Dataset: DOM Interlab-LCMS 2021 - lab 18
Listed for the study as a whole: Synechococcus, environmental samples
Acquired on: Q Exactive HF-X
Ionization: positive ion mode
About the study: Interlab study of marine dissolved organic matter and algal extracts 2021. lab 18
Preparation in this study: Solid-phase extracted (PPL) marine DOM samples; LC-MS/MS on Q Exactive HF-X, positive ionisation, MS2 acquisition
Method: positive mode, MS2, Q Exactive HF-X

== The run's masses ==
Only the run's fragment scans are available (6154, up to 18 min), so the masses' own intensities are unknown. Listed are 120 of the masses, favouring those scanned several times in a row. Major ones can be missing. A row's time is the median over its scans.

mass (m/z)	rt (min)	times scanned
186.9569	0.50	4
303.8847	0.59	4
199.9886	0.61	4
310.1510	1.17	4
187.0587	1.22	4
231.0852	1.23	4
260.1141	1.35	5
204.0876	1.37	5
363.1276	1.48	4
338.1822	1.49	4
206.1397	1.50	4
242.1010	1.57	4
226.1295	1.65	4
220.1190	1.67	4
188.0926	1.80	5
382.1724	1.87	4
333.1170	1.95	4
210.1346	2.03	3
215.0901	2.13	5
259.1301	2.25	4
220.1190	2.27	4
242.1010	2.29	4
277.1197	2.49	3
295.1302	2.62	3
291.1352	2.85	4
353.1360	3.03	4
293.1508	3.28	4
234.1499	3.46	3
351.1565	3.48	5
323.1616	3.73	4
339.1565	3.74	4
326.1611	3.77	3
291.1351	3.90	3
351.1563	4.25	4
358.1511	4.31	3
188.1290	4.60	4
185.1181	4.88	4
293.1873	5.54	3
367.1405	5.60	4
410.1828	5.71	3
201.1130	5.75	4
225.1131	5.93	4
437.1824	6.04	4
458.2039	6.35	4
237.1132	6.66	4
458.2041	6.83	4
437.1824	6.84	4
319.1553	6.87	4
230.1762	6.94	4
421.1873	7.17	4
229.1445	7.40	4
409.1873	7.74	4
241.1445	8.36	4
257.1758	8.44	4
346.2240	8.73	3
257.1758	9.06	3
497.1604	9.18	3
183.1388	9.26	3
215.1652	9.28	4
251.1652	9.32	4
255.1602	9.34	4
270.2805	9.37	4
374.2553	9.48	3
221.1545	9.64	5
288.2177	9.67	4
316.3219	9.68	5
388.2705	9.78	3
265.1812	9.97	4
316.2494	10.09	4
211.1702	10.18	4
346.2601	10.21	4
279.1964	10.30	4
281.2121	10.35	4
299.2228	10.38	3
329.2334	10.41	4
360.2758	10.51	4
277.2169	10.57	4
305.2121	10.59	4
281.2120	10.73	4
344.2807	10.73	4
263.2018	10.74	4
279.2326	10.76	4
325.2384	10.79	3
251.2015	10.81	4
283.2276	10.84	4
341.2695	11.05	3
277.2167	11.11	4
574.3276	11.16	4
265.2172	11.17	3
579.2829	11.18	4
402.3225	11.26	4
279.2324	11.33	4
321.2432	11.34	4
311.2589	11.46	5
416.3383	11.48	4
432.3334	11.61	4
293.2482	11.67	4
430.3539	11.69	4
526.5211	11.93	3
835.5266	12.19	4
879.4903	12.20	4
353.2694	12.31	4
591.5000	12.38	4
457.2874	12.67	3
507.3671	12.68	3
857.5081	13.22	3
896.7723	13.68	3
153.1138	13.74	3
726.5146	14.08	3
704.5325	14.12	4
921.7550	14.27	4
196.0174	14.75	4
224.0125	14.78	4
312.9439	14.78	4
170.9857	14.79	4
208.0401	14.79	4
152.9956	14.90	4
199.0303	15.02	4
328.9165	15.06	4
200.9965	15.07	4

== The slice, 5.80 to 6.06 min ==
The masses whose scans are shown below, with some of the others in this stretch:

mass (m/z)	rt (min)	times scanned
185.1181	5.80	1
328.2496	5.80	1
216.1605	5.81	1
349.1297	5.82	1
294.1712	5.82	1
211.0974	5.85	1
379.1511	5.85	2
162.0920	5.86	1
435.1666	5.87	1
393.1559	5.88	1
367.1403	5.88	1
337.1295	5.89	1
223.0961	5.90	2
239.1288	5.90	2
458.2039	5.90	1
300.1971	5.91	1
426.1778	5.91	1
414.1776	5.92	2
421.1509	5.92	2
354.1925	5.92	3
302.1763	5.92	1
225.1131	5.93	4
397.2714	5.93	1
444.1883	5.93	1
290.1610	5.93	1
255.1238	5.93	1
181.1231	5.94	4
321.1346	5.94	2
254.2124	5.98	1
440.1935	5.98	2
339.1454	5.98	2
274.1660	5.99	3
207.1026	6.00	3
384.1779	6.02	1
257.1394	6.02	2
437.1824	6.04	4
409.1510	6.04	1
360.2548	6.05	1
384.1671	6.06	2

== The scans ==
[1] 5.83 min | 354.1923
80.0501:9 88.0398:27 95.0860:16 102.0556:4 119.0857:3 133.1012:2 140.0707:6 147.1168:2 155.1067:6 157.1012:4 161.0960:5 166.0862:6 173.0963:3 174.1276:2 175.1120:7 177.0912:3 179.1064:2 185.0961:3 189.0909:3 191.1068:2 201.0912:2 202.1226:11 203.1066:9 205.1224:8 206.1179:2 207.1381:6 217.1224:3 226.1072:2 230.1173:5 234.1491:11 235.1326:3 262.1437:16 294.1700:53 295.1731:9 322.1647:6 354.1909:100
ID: Likely formula C18H27NO6 ([M+H]+, ion C18H28NO6+). (p = 0.97).
Candidates for C18H27NO6 [M+H]+, with the chance of each:
COC(=O)CC1C(C(C)=CC=CC(C)C(=O)OC)CNC1C(=O)OC (in silico) (0.14)
not listed (0.86)
Peak formulas, by exact mass:
m/z 354.1909 C18H28NO6+ (precursor)
m/z 322.1647 C17H24NO5+
m/z 294.1700 C16H24NO4+
m/z 262.1437 C15H20NO3+
m/z 235.1326 C14H19O3+
m/z 234.1491 C14H20NO2+
m/z 226.1072 C11H16NO4+
m/z 217.1224 C14H17O2+
m/z 207.1381 C13H19O2+
m/z 205.1224 C13H17O2+
m/z 203.1066 C13H15O2+
m/z 202.1226 C13H16NO+
m/z 191.1068 C12H15O2+
m/z 189.0909 C12H13O2+
m/z 185.0961 C13H13O+
m/z 179.1064 C11H15O2+
m/z 177.0912 C11H13O2+
m/z 175.1120 C12H15O+
m/z 174.1276 C12H16N+
m/z 173.0963 C12H13O+
m/z 166.0862 C9H12NO2+
m/z 161.0960 C11H13O+
m/z 157.1012 C12H13+
m/z 155.1067 C9H15O2+
m/z 140.0707 C7H10NO2+
m/z 133.1012 C10H13+
m/z 119.0857 C9H11+
m/z 102.0556 C4H8NO2+
m/z 95.0860 C7H11+
m/z 88.0398 C3H6NO2+
m/z 80.0501 C5H6N+

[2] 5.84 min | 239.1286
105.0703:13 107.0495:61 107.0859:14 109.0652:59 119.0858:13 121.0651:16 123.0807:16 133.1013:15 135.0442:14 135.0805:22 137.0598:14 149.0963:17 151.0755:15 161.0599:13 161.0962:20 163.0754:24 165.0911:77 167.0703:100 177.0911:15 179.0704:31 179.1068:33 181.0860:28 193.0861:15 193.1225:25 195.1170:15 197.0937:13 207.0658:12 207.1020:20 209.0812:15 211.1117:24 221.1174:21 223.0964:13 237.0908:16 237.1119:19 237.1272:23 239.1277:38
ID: The ion is C13H19O4+. (p = 1.00).
Peak formulas, by exact mass:
m/z 239.1277 C13H19O4+ (precursor)
m/z 223.0964 C12H15O4+
m/z 221.1174 C13H17O3+
m/z 209.0812 C11H13O4+
m/z 207.1020 C12H15O3+
m/z 193.1225 C12H17O2+
m/z 193.0861 C11H13O3+
m/z 181.0860 C10H13O3+
m/z 179.1068 C11H15O2+
m/z 179.0704 C10H11O3+
m/z 177.0911 C11H13O2+
m/z 167.0703 C9H11O3+
m/z 165.0911 C10H13O2+
m/z 163.0754 C10H11O2+
m/z 161.0962 C11H13O+
m/z 161.0599 C10H9O2+
m/z 151.0755 C9H11O2+
m/z 149.0963 C10H13O+
m/z 137.0598 C8H9O2+
m/z 135.0805 C9H11O+
m/z 135.0442 C8H7O2+
m/z 133.1013 C10H13+
m/z 123.0807 C8H11O+
m/z 121.0651 C8H9O+
m/z 119.0858 C9H11+
m/z 109.0652 C7H9O+
m/z 107.0859 C8H11+
m/z 107.0495 C7H7O+
m/z 105.0703 C8H9+

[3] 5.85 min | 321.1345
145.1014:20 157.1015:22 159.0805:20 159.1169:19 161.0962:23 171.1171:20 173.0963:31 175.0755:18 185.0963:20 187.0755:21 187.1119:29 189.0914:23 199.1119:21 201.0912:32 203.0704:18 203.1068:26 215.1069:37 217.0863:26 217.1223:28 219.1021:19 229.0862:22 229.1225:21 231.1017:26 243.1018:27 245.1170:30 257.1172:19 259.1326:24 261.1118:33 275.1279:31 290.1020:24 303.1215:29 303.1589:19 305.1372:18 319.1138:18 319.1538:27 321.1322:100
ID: The ion is C17H21O6+. (p = 1.00).
Peak formulas, by exact mass:
m/z 321.1322 C17H21O6+ (precursor)
m/z 275.1279 C16H19O4+
m/z 261.1118 C15H17O4+
m/z 259.1326 C16H19O3+
m/z 257.1172 C16H17O3+
m/z 245.1170 C15H17O3+
m/z 243.1018 C15H15O3+
m/z 231.1017 C14H15O3+
m/z 229.1225 C15H17O2+
m/z 229.0862 C14H13O3+
m/z 219.1021 C13H15O3+
m/z 217.1223 C14H17O2+
m/z 217.0863 C13H13O3+
m/z 215.1069 C14H15O2+
m/z 203.1068 C13H15O2+
m/z 203.0704 C12H11O3+
m/z 201.0912 C13H13O2+
m/z 199.1119 C14H15O+
m/z 189.0914 C12H13O2+
m/z 187.1119 C13H15O+
m/z 187.0755 C12H11O2+
m/z 185.0963 C13H13O+
m/z 175.0755 C11H11O2+
m/z 173.0963 C12H13O+
m/z 171.1171 C13H15+
m/z 161.0962 C11H13O+
m/z 159.1169 C12H15+
m/z 159.0805 C11H11O+
m/z 157.1015 C12H13+
m/z 145.1014 C11H13+

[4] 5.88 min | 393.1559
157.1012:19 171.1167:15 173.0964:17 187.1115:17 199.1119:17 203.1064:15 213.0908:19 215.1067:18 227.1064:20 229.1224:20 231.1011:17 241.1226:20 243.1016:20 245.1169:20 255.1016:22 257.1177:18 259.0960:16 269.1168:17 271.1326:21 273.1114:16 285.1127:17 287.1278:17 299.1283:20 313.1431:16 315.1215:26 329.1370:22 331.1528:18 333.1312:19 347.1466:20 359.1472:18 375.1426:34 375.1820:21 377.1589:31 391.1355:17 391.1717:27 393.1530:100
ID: Likely formula C20H24O8 ([M+H]+, ion C20H25O8+). (p = 0.91).
Peak formulas, by exact mass:
m/z 393.1530 C20H25O8+ (precursor)
m/z 375.1426 C20H23O7+
m/z 331.1528 C19H23O5+
m/z 313.1431 C19H21O4+
m/z 299.1283 C18H19O4+
m/z 287.1278 C17H19O4+
m/z 285.1127 C17H17O4+
m/z 273.1114 C16H17O4+
m/z 271.1326 C17H19O3+
m/z 269.1168 C17H17O3+
m/z 259.0960 C15H15O4+
m/z 257.1177 C16H17O3+
m/z 255.1016 C16H15O3+
m/z 245.1169 C15H17O3+
m/z 243.1016 C15H15O3+
m/z 241.1226 C16H17O2+
m/z 231.1011 C14H15O3+
m/z 229.1224 C15H17O2+
m/z 227.1064 C15H15O2+
m/z 215.1067 C14H15O2+
m/z 213.0908 C14H13O2+
m/z 203.1064 C13H15O2+
m/z 199.1119 C14H15O+
m/z 187.1115 C13H15O+
m/z 173.0964 C12H13O+
m/z 171.1167 C13H15+
m/z 157.1012 C12H13+

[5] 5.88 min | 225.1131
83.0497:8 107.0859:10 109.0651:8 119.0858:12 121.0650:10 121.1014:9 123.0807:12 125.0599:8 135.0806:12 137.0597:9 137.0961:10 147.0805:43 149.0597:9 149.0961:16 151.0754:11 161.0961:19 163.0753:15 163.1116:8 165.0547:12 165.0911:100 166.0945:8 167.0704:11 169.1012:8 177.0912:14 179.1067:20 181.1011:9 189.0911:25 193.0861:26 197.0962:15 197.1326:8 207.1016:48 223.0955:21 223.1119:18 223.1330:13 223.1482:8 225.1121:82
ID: The ion is C12H17O4+. (p = 1.00).
Peak formulas, by exact mass:
m/z 225.1121 C12H17O4+ (precursor)
m/z 207.1016 C12H15O3+
m/z 193.0861 C11H13O3+
m/z 189.0911 C12H13O2+
m/z 179.1067 C11H15O2+
m/z 177.0912 C11H13O2+
m/z 167.0704 C9H11O3+
m/z 165.0911 C10H13O2+
m/z 165.0547 C9H9O3+
m/z 163.1116 C11H15O+
m/z 163.0753 C10H11O2+
m/z 161.0961 C11H13O+
m/z 151.0754 C9H11O2+
m/z 149.0961 C10H13O+
m/z 149.0597 C9H9O2+
m/z 147.0805 C10H11O+
m/z 137.0961 C9H13O+
m/z 137.0597 C8H9O2+
m/z 135.0806 C9H11O+
m/z 125.0599 C7H9O2+
m/z 123.0807 C8H11O+
m/z 121.0650 C8H9O+
m/z 119.0858 C9H11+
m/z 109.0651 C7H9O+
m/z 107.0859 C8H11+
m/z 83.0497 C5H7O+

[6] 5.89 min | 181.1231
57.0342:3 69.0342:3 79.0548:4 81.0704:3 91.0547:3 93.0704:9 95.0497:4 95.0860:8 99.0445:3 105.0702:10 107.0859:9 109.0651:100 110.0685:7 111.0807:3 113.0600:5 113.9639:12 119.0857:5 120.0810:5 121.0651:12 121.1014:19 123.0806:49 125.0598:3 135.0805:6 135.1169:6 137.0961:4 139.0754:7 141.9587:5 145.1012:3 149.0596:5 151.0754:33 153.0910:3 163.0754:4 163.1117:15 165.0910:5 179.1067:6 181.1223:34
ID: The ion is C11H17O2+. (p = 1.00).
Peak formulas, by exact mass:
m/z 181.1223 C11H17O2+ (precursor)
m/z 165.0910 C10H13O2+
m/z 163.1117 C11H15O+
m/z 151.0754 C9H11O2+
m/z 139.0754 C8H11O2+
m/z 137.0961 C9H13O+
m/z 135.1169 C10H15+
m/z 135.0805 C9H11O+
m/z 123.0806 C8H11O+
m/z 121.0651 C8H9O+
m/z 119.0857 C9H11+
m/z 113.0600 C6H9O2+
m/z 109.0651 C7H9O+
m/z 107.0859 C8H11+
m/z 105.0702 C8H9+
m/z 95.0860 C7H11+
m/z 95.0497 C6H7O+
m/z 93.0704 C7H9+
m/z 79.0548 C6H7+

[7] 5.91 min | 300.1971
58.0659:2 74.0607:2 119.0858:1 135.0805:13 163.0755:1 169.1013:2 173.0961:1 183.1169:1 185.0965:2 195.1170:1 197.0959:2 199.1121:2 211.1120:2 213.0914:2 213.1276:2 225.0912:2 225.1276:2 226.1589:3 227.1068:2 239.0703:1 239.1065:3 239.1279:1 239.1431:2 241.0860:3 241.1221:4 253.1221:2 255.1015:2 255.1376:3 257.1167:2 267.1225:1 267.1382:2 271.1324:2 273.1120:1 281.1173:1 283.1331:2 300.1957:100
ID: The ion is C19H26NO2+. (p = 0.97).
Peak formulas, by exact mass:
m/z 300.1957 C19H26NO2+ (precursor)
m/z 255.1376 C17H19O2+
m/z 241.1221 C16H17O2+
m/z 239.1431 C17H19O+
m/z 227.1068 C15H15O2+
m/z 226.1589 C16H20N+
m/z 225.1276 C16H17O+
m/z 213.1276 C15H17O+
m/z 213.0914 C14H13O2+
m/z 211.1120 C15H15O+
m/z 199.1121 C14H15O+
m/z 197.0959 C14H13O+
m/z 195.1170 C15H15+
m/z 185.0965 C13H13O+
m/z 183.1169 C14H15+
m/z 173.0961 C12H13O+
m/z 169.1013 C13H13+
m/z 163.0755 C10H11O2+
m/z 135.0805 C9H11O+
m/z 119.0858 C9H11+
m/z 74.0607 C3H8NO+
m/z 58.0659 C3H8N+

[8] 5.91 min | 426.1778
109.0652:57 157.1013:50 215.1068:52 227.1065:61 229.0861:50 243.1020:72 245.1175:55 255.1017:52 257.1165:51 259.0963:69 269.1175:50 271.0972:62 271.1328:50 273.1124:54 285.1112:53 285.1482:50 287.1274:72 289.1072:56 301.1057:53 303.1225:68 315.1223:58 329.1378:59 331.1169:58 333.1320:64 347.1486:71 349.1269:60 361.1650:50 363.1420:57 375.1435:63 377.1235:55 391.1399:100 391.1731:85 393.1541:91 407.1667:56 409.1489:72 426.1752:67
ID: Likely formula C20H24O9 ([M+NH4]+, ion C20H28NO9+). (p = 0.97).
Peak formulas, by exact mass:
m/z 426.1752 C20H28NO9+ (precursor)
m/z 409.1489 C20H25O9+
m/z 391.1399 C20H23O8+
m/z 377.1235 C19H21O8+
m/z 347.1486 C19H23O6+
m/z 331.1169 C18H19O6+
m/z 329.1378 C19H21O5+
m/z 315.1223 C18H19O5+
m/z 303.1225 C17H19O5+
m/z 289.1072 C16H17O5+
m/z 287.1274 C17H19O4+
m/z 285.1482 C18H21O3+
m/z 285.1112 C17H17O4+
m/z 273.1124 C16H17O4+
m/z 271.1328 C17H19O3+
m/z 269.1175 C17H17O3+
m/z 259.0963 C15H15O4+
m/z 257.1165 C16H17O3+
m/z 245.1175 C15H17O3+
m/z 243.1020 C15H15O3+
m/z 229.0861 C14H13O3+
m/z 227.1065 C15H15O2+
m/z 215.1068 C14H15O2+
m/z 157.1013 C12H13+
m/z 109.0652 C7H9O+

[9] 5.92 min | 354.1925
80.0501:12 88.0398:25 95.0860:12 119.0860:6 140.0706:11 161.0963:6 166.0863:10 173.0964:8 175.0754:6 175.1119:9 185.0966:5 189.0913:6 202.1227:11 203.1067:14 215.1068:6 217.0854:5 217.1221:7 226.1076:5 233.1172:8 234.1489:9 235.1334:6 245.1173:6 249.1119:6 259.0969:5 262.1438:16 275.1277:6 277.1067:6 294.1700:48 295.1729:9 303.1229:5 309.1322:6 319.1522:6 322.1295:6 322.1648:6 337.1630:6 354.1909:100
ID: The ion is C18H28NO6+. (p = 0.99).
Peak formulas, by exact mass:
m/z 354.1909 C18H28NO6+ (precursor)
m/z 322.1648 C17H24NO5+
m/z 309.1322 C16H21O6+
m/z 294.1700 C16H24NO4+
m/z 277.1067 C15H17O5+
m/z 275.1277 C16H19O4+
m/z 262.1438 C15H20NO3+
m/z 259.0969 C15H15O4+
m/z 249.1119 C14H17O4+
m/z 245.1173 C15H17O3+
m/z 235.1334 C14H19O3+
m/z 234.1489 C14H20NO2+
m/z 233.1172 C14H17O3+
m/z 226.1076 C11H16NO4+
m/z 217.1221 C14H17O2+
m/z 203.1067 C13H15O2+
m/z 202.1227 C13H16NO+
m/z 189.0913 C12H13O2+
m/z 185.0966 C13H13O+
m/z 175.1119 C12H15O+
m/z 175.0754 C11H11O2+
m/z 173.0964 C12H13O+
m/z 166.0863 C9H12NO2+
m/z 161.0963 C11H13O+
m/z 140.0706 C7H10NO2+
m/z 119.0860 C9H11+
m/z 95.0860 C7H11+
m/z 88.0398 C3H6NO2+
m/z 80.0501 C5H6N+

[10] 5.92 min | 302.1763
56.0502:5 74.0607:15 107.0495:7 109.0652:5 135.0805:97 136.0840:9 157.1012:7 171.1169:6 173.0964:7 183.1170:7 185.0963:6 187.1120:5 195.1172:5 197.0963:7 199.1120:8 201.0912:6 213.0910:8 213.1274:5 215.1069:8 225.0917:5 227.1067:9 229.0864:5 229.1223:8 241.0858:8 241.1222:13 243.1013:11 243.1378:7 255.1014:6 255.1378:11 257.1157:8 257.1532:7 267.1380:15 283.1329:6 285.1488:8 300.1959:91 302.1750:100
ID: Likely formula C18H20O3 ([M+NH4]+, ion C18H24NO3+). (p = 0.97).
Peak formulas, by exact mass:
m/z 302.1750 C18H24NO3+ (precursor)
m/z 285.1488 C18H21O3+
m/z 267.1380 C18H19O2+
m/z 257.1532 C17H21O2+
m/z 255.1378 C17H19O2+
m/z 243.1378 C16H19O2+
m/z 243.1013 C15H15O3+
m/z 241.1222 C16H17O2+
m/z 229.1223 C15H17O2+
m/z 229.0864 C14H13O3+
m/z 227.1067 C15H15O2+
m/z 225.0917 C15H13O2+
m/z 215.1069 C14H15O2+
m/z 213.1274 C15H17O+
m/z 213.0910 C14H13O2+
m/z 201.0912 C13H13O2+
m/z 199.1120 C14H15O+
m/z 197.0963 C14H13O+
m/z 195.1172 C15H15+
m/z 187.1120 C13H15O+
m/z 185.0963 C13H13O+
m/z 183.1170 C14H15+
m/z 173.0964 C12H13O+
m/z 171.1169 C13H15+
m/z 157.1012 C12H13+
m/z 135.0805 C9H11O+
m/z 109.0652 C7H9O+
m/z 107.0495 C7H7O+

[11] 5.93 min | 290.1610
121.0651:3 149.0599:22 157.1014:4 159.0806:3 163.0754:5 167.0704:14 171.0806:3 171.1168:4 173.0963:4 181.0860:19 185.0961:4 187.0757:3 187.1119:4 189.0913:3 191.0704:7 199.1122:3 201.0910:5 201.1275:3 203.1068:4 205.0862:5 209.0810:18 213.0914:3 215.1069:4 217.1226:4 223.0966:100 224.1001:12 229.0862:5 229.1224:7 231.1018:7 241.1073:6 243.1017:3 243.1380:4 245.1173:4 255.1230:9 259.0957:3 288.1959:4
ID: Likely formula C13H20O6 ([M+NH4]+, ion C13H24NO6+). (p = 1.00).
Peak formulas, by exact mass:
m/z 255.1230 C13H19O5+
m/z 241.1073 C12H17O5+
m/z 223.0966 C12H15O4+
m/z 209.0810 C11H13O4+
m/z 205.0862 C12H13O3+
m/z 201.0910 C13H13O2+
m/z 191.0704 C11H11O3+
m/z 181.0860 C10H13O3+
m/z 163.0754 C10H11O2+
m/z 157.1014 C12H13+
m/z 149.0599 C9H9O2+

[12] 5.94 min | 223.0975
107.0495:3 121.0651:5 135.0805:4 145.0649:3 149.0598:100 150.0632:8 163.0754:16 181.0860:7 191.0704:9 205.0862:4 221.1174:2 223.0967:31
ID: The ion is C12H15O4+. (p = 1.00).
Peak formulas, by exact mass:
m/z 223.0967 C12H15O4+ (precursor)
m/z 205.0862 C12H13O3+
m/z 191.0704 C11H11O3+
m/z 181.0860 C10H13O3+
m/z 163.0754 C10H11O2+
m/z 149.0598 C9H9O2+
m/z 121.0651 C8H9O+

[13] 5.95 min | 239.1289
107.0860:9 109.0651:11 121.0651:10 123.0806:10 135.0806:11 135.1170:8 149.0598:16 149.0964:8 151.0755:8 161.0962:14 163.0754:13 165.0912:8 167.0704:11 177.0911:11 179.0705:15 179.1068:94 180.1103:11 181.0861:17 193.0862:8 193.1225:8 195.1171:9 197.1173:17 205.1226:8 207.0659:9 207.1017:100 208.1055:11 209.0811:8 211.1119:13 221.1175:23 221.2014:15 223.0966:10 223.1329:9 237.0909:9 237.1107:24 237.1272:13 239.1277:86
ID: Likely formula C13H18O4 ([M+H]+, ion C13H19O4+). (p = 0.92).
Peak formulas, by exact mass:
m/z 239.1277 C13H19O4+ (precursor)
m/z 223.0966 C12H15O4+
m/z 221.1175 C13H17O3+
m/z 209.0811 C11H13O4+
m/z 207.1017 C12H15O3+
m/z 197.1173 C11H17O3+
m/z 193.1225 C12H17O2+
m/z 193.0862 C11H13O3+
m/z 181.0861 C10H13O3+
m/z 179.1068 C11H15O2+
m/z 179.0705 C10H11O3+
m/z 177.0911 C11H13O2+
m/z 167.0704 C9H11O3+
m/z 165.0912 C10H13O2+
m/z 163.0754 C10H11O2+
m/z 161.0962 C11H13O+
m/z 151.0755 C9H11O2+
m/z 149.0964 C10H13O+
m/z 149.0598 C9H9O2+
m/z 135.1170 C10H15+
m/z 135.0806 C9H11O+
m/z 123.0806 C8H11O+
m/z 121.0651 C8H9O+
m/z 109.0651 C7H9O+
m/z 107.0860 C8H11+

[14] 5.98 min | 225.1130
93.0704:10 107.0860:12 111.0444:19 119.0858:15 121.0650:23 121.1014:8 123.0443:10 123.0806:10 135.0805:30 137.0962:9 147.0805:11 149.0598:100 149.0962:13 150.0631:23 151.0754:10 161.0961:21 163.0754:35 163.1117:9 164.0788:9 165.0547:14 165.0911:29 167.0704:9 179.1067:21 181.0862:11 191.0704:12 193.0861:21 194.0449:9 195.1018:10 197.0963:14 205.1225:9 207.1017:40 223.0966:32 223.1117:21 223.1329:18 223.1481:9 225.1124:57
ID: The ion is C12H17O4+. (p = 1.00).
Peak formulas, by exact mass:
m/z 225.1124 C12H17O4+ (precursor)
m/z 207.1017 C12H15O3+
m/z 195.1018 C11H15O3+
m/z 193.0861 C11H13O3+
m/z 191.0704 C11H11O3+
m/z 181.0862 C10H13O3+
m/z 179.1067 C11H15O2+
m/z 167.0704 C9H11O3+
m/z 165.0911 C10H13O2+
m/z 165.0547 C9H9O3+
m/z 163.1117 C11H15O+
m/z 163.0754 C10H11O2+
m/z 161.0961 C11H13O+
m/z 151.0754 C9H11O2+
m/z 149.0962 C10H13O+
m/z 149.0598 C9H9O2+
m/z 147.0805 C10H11O+
m/z 137.0962 C9H13O+
m/z 135.0805 C9H11O+
m/z 123.0806 C8H11O+
m/z 123.0443 C7H7O2+
m/z 121.0650 C8H9O+
m/z 119.0858 C9H11+
m/z 111.0444 C6H7O2+
m/z 107.0860 C8H11+
m/z 93.0704 C7H9+

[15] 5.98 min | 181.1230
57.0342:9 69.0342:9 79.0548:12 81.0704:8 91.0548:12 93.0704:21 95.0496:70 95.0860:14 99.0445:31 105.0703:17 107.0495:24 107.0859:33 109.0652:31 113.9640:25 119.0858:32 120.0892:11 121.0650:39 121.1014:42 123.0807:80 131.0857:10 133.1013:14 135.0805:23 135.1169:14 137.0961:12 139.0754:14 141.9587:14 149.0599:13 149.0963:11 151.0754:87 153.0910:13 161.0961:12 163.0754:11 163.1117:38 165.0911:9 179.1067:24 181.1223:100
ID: The ion is C11H17O2+. (p = 1.00).
Peak formulas, by exact mass:
m/z 181.1223 C11H17O2+ (precursor)
m/z 165.0911 C10H13O2+
m/z 163.1117 C11H15O+
m/z 153.0910 C9H13O2+
m/z 151.0754 C9H11O2+
m/z 149.0963 C10H13O+
m/z 139.0754 C8H11O2+
m/z 137.0961 C9H13O+
m/z 135.1169 C10H15+
m/z 135.0805 C9H11O+
m/z 133.1013 C10H13+
m/z 131.0857 C10H11+
m/z 123.0807 C8H11O+
m/z 121.0650 C8H9O+
m/z 119.0858 C9H11+
m/z 109.0652 C7H9O+
m/z 107.0859 C8H11+
m/z 107.0495 C7H7O+
m/z 105.0703 C8H9+
m/z 99.0445 C5H7O2+
m/z 95.0860 C7H11+
m/z 95.0496 C6H7O+
m/z 93.0704 C7H9+
m/z 91.0548 C7H7+
m/z 81.0704 C6H9+
m/z 79.0548 C6H7+
m/z 69.0342 C4H5O+
m/z 57.0342 C3H5O+

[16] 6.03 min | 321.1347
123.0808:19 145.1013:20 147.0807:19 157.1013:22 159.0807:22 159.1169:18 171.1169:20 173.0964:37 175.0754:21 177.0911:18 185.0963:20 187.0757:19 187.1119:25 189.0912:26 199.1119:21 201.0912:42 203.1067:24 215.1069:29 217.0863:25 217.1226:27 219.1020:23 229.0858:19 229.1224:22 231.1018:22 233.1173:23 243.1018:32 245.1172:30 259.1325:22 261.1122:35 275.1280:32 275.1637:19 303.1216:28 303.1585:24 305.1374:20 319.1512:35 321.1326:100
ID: Likely formula C17H20O6 ([M+H]+, ion C17H21O6+). (p = 0.88).
Peak formulas, by exact mass:
m/z 321.1326 C17H21O6+ (precursor)
m/z 303.1216 C17H19O5+
m/z 275.1280 C16H19O4+
m/z 261.1122 C15H17O4+
m/z 259.1325 C16H19O3+
m/z 245.1172 C15H17O3+
m/z 243.1018 C15H15O3+
m/z 233.1173 C14H17O3+
m/z 231.1018 C14H15O3+
m/z 229.1224 C15H17O2+
m/z 229.0858 C14H13O3+
m/z 219.1020 C13H15O3+
m/z 217.1226 C14H17O2+
m/z 217.0863 C13H13O3+
m/z 215.1069 C14H15O2+
m/z 203.1067 C13H15O2+
m/z 201.0912 C13H13O2+
m/z 199.1119 C14H15O+
m/z 189.0912 C12H13O2+
m/z 187.1119 C13H15O+
m/z 187.0757 C12H11O2+
m/z 185.0963 C13H13O+
m/z 177.0911 C11H13O2+
m/z 175.0754 C11H11O2+
m/z 173.0964 C12H13O+
m/z 171.1169 C13H15+
m/z 159.1169 C12H15+
m/z 159.0807 C11H11O+
m/z 157.1013 C12H13+
m/z 147.0807 C10H11O+
m/z 145.1013 C11H13+
m/z 123.0808 C8H11O+

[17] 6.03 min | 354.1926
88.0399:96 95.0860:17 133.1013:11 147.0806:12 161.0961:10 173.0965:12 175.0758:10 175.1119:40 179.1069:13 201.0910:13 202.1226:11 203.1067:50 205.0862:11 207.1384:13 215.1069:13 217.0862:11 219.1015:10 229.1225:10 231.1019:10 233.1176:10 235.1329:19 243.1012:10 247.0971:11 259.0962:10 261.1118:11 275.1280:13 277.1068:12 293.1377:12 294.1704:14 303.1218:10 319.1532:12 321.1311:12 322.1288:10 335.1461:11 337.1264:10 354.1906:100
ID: Ion formula probably C18H28NO6+. (p = 0.83).
Peak formulas, by exact mass:
m/z 354.1906 C18H28NO6+ (precursor)
m/z 319.1532 C18H23O5+
m/z 294.1704 C16H24NO4+
m/z 293.1377 C16H21O5+
m/z 277.1068 C15H17O5+
m/z 275.1280 C16H19O4+
m/z 261.1118 C15H17O4+
m/z 259.0962 C15H15O4+
m/z 243.1012 C15H15O3+
m/z 235.1329 C14H19O3+
m/z 233.1176 C14H17O3+
m/z 229.1225 C15H17O2+
m/z 219.1015 C13H15O3+
m/z 207.1384 C13H19O2+
m/z 205.0862 C12H13O3+
m/z 203.1067 C13H15O2+
m/z 202.1226 C13H16NO+
m/z 179.1069 C11H15O2+
m/z 175.1119 C12H15O+
m/z 175.0758 C11H11O2+
m/z 173.0965 C12H13O+
m/z 161.0961 C11H13O+
m/z 147.0806 C10H11O+
m/z 133.1013 C10H13+
m/z 95.0860 C7H11+
m/z 88.0399 C3H6NO2+

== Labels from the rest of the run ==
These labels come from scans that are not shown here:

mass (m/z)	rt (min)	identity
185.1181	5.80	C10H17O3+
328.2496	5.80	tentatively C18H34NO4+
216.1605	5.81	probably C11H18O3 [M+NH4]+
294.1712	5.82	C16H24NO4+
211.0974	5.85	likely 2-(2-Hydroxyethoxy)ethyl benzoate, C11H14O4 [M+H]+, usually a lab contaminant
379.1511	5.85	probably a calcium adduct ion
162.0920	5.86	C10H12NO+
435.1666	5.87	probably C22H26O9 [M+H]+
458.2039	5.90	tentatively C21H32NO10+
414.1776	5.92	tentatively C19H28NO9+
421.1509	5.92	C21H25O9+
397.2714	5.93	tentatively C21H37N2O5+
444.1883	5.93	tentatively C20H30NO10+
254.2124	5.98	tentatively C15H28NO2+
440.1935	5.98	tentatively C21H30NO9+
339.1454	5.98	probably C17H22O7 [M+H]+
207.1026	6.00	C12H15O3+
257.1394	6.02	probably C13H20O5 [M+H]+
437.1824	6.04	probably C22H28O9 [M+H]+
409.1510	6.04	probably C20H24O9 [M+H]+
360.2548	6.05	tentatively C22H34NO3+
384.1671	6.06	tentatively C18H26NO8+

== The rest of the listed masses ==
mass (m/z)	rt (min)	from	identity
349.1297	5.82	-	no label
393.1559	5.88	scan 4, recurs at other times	probably C20H24O8 [M+H]+ (perhaps background, or a peak's tail)
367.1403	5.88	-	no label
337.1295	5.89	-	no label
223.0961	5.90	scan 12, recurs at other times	C12H15O4+ (perhaps background, or a peak's tail)
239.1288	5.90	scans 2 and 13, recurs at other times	probably C13H18O4 [M+H]+ (perhaps background, or a peak's tail)
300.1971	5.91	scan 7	C19H26NO2+
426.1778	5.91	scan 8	probably C20H24O9 [M+NH4]+
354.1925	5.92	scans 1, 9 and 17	probably C18H27NO6 [M+H]+
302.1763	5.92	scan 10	probably C18H20O3 [M+NH4]+
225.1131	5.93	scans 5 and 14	C12H17O4+
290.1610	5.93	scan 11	probably C13H20O6 [M+NH4]+
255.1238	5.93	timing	probably [M+H-H2O]+ of the molecule that gives 290.1610 (C13H20O6)
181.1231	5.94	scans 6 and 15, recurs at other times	C11H17O2+ (perhaps background, or a peak's tail)
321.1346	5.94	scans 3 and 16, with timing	probably [M+H-H2O]+ of the molecule that gives 339.1454 (C17H22O7)
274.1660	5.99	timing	probably [M+NH4]+ of the molecule that gives 257.1394 (C13H20O5)
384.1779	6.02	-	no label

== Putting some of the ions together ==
- At 5.93 min, 2 masses probably come from one molecule, C13H20O6: 290.1610 [M+NH4]+ and 255.1238 [M+H-H2O]+.
- At 5.98 min, 2 masses probably come from one molecule, C17H22O7: 339.1454 [M+H]+ and 321.1346 [M+H-H2O]+.
- At 6.02 min, 2 masses probably come from one molecule, C13H20O5: 257.1394 [M+H]+ and 274.1660 [M+NH4]+.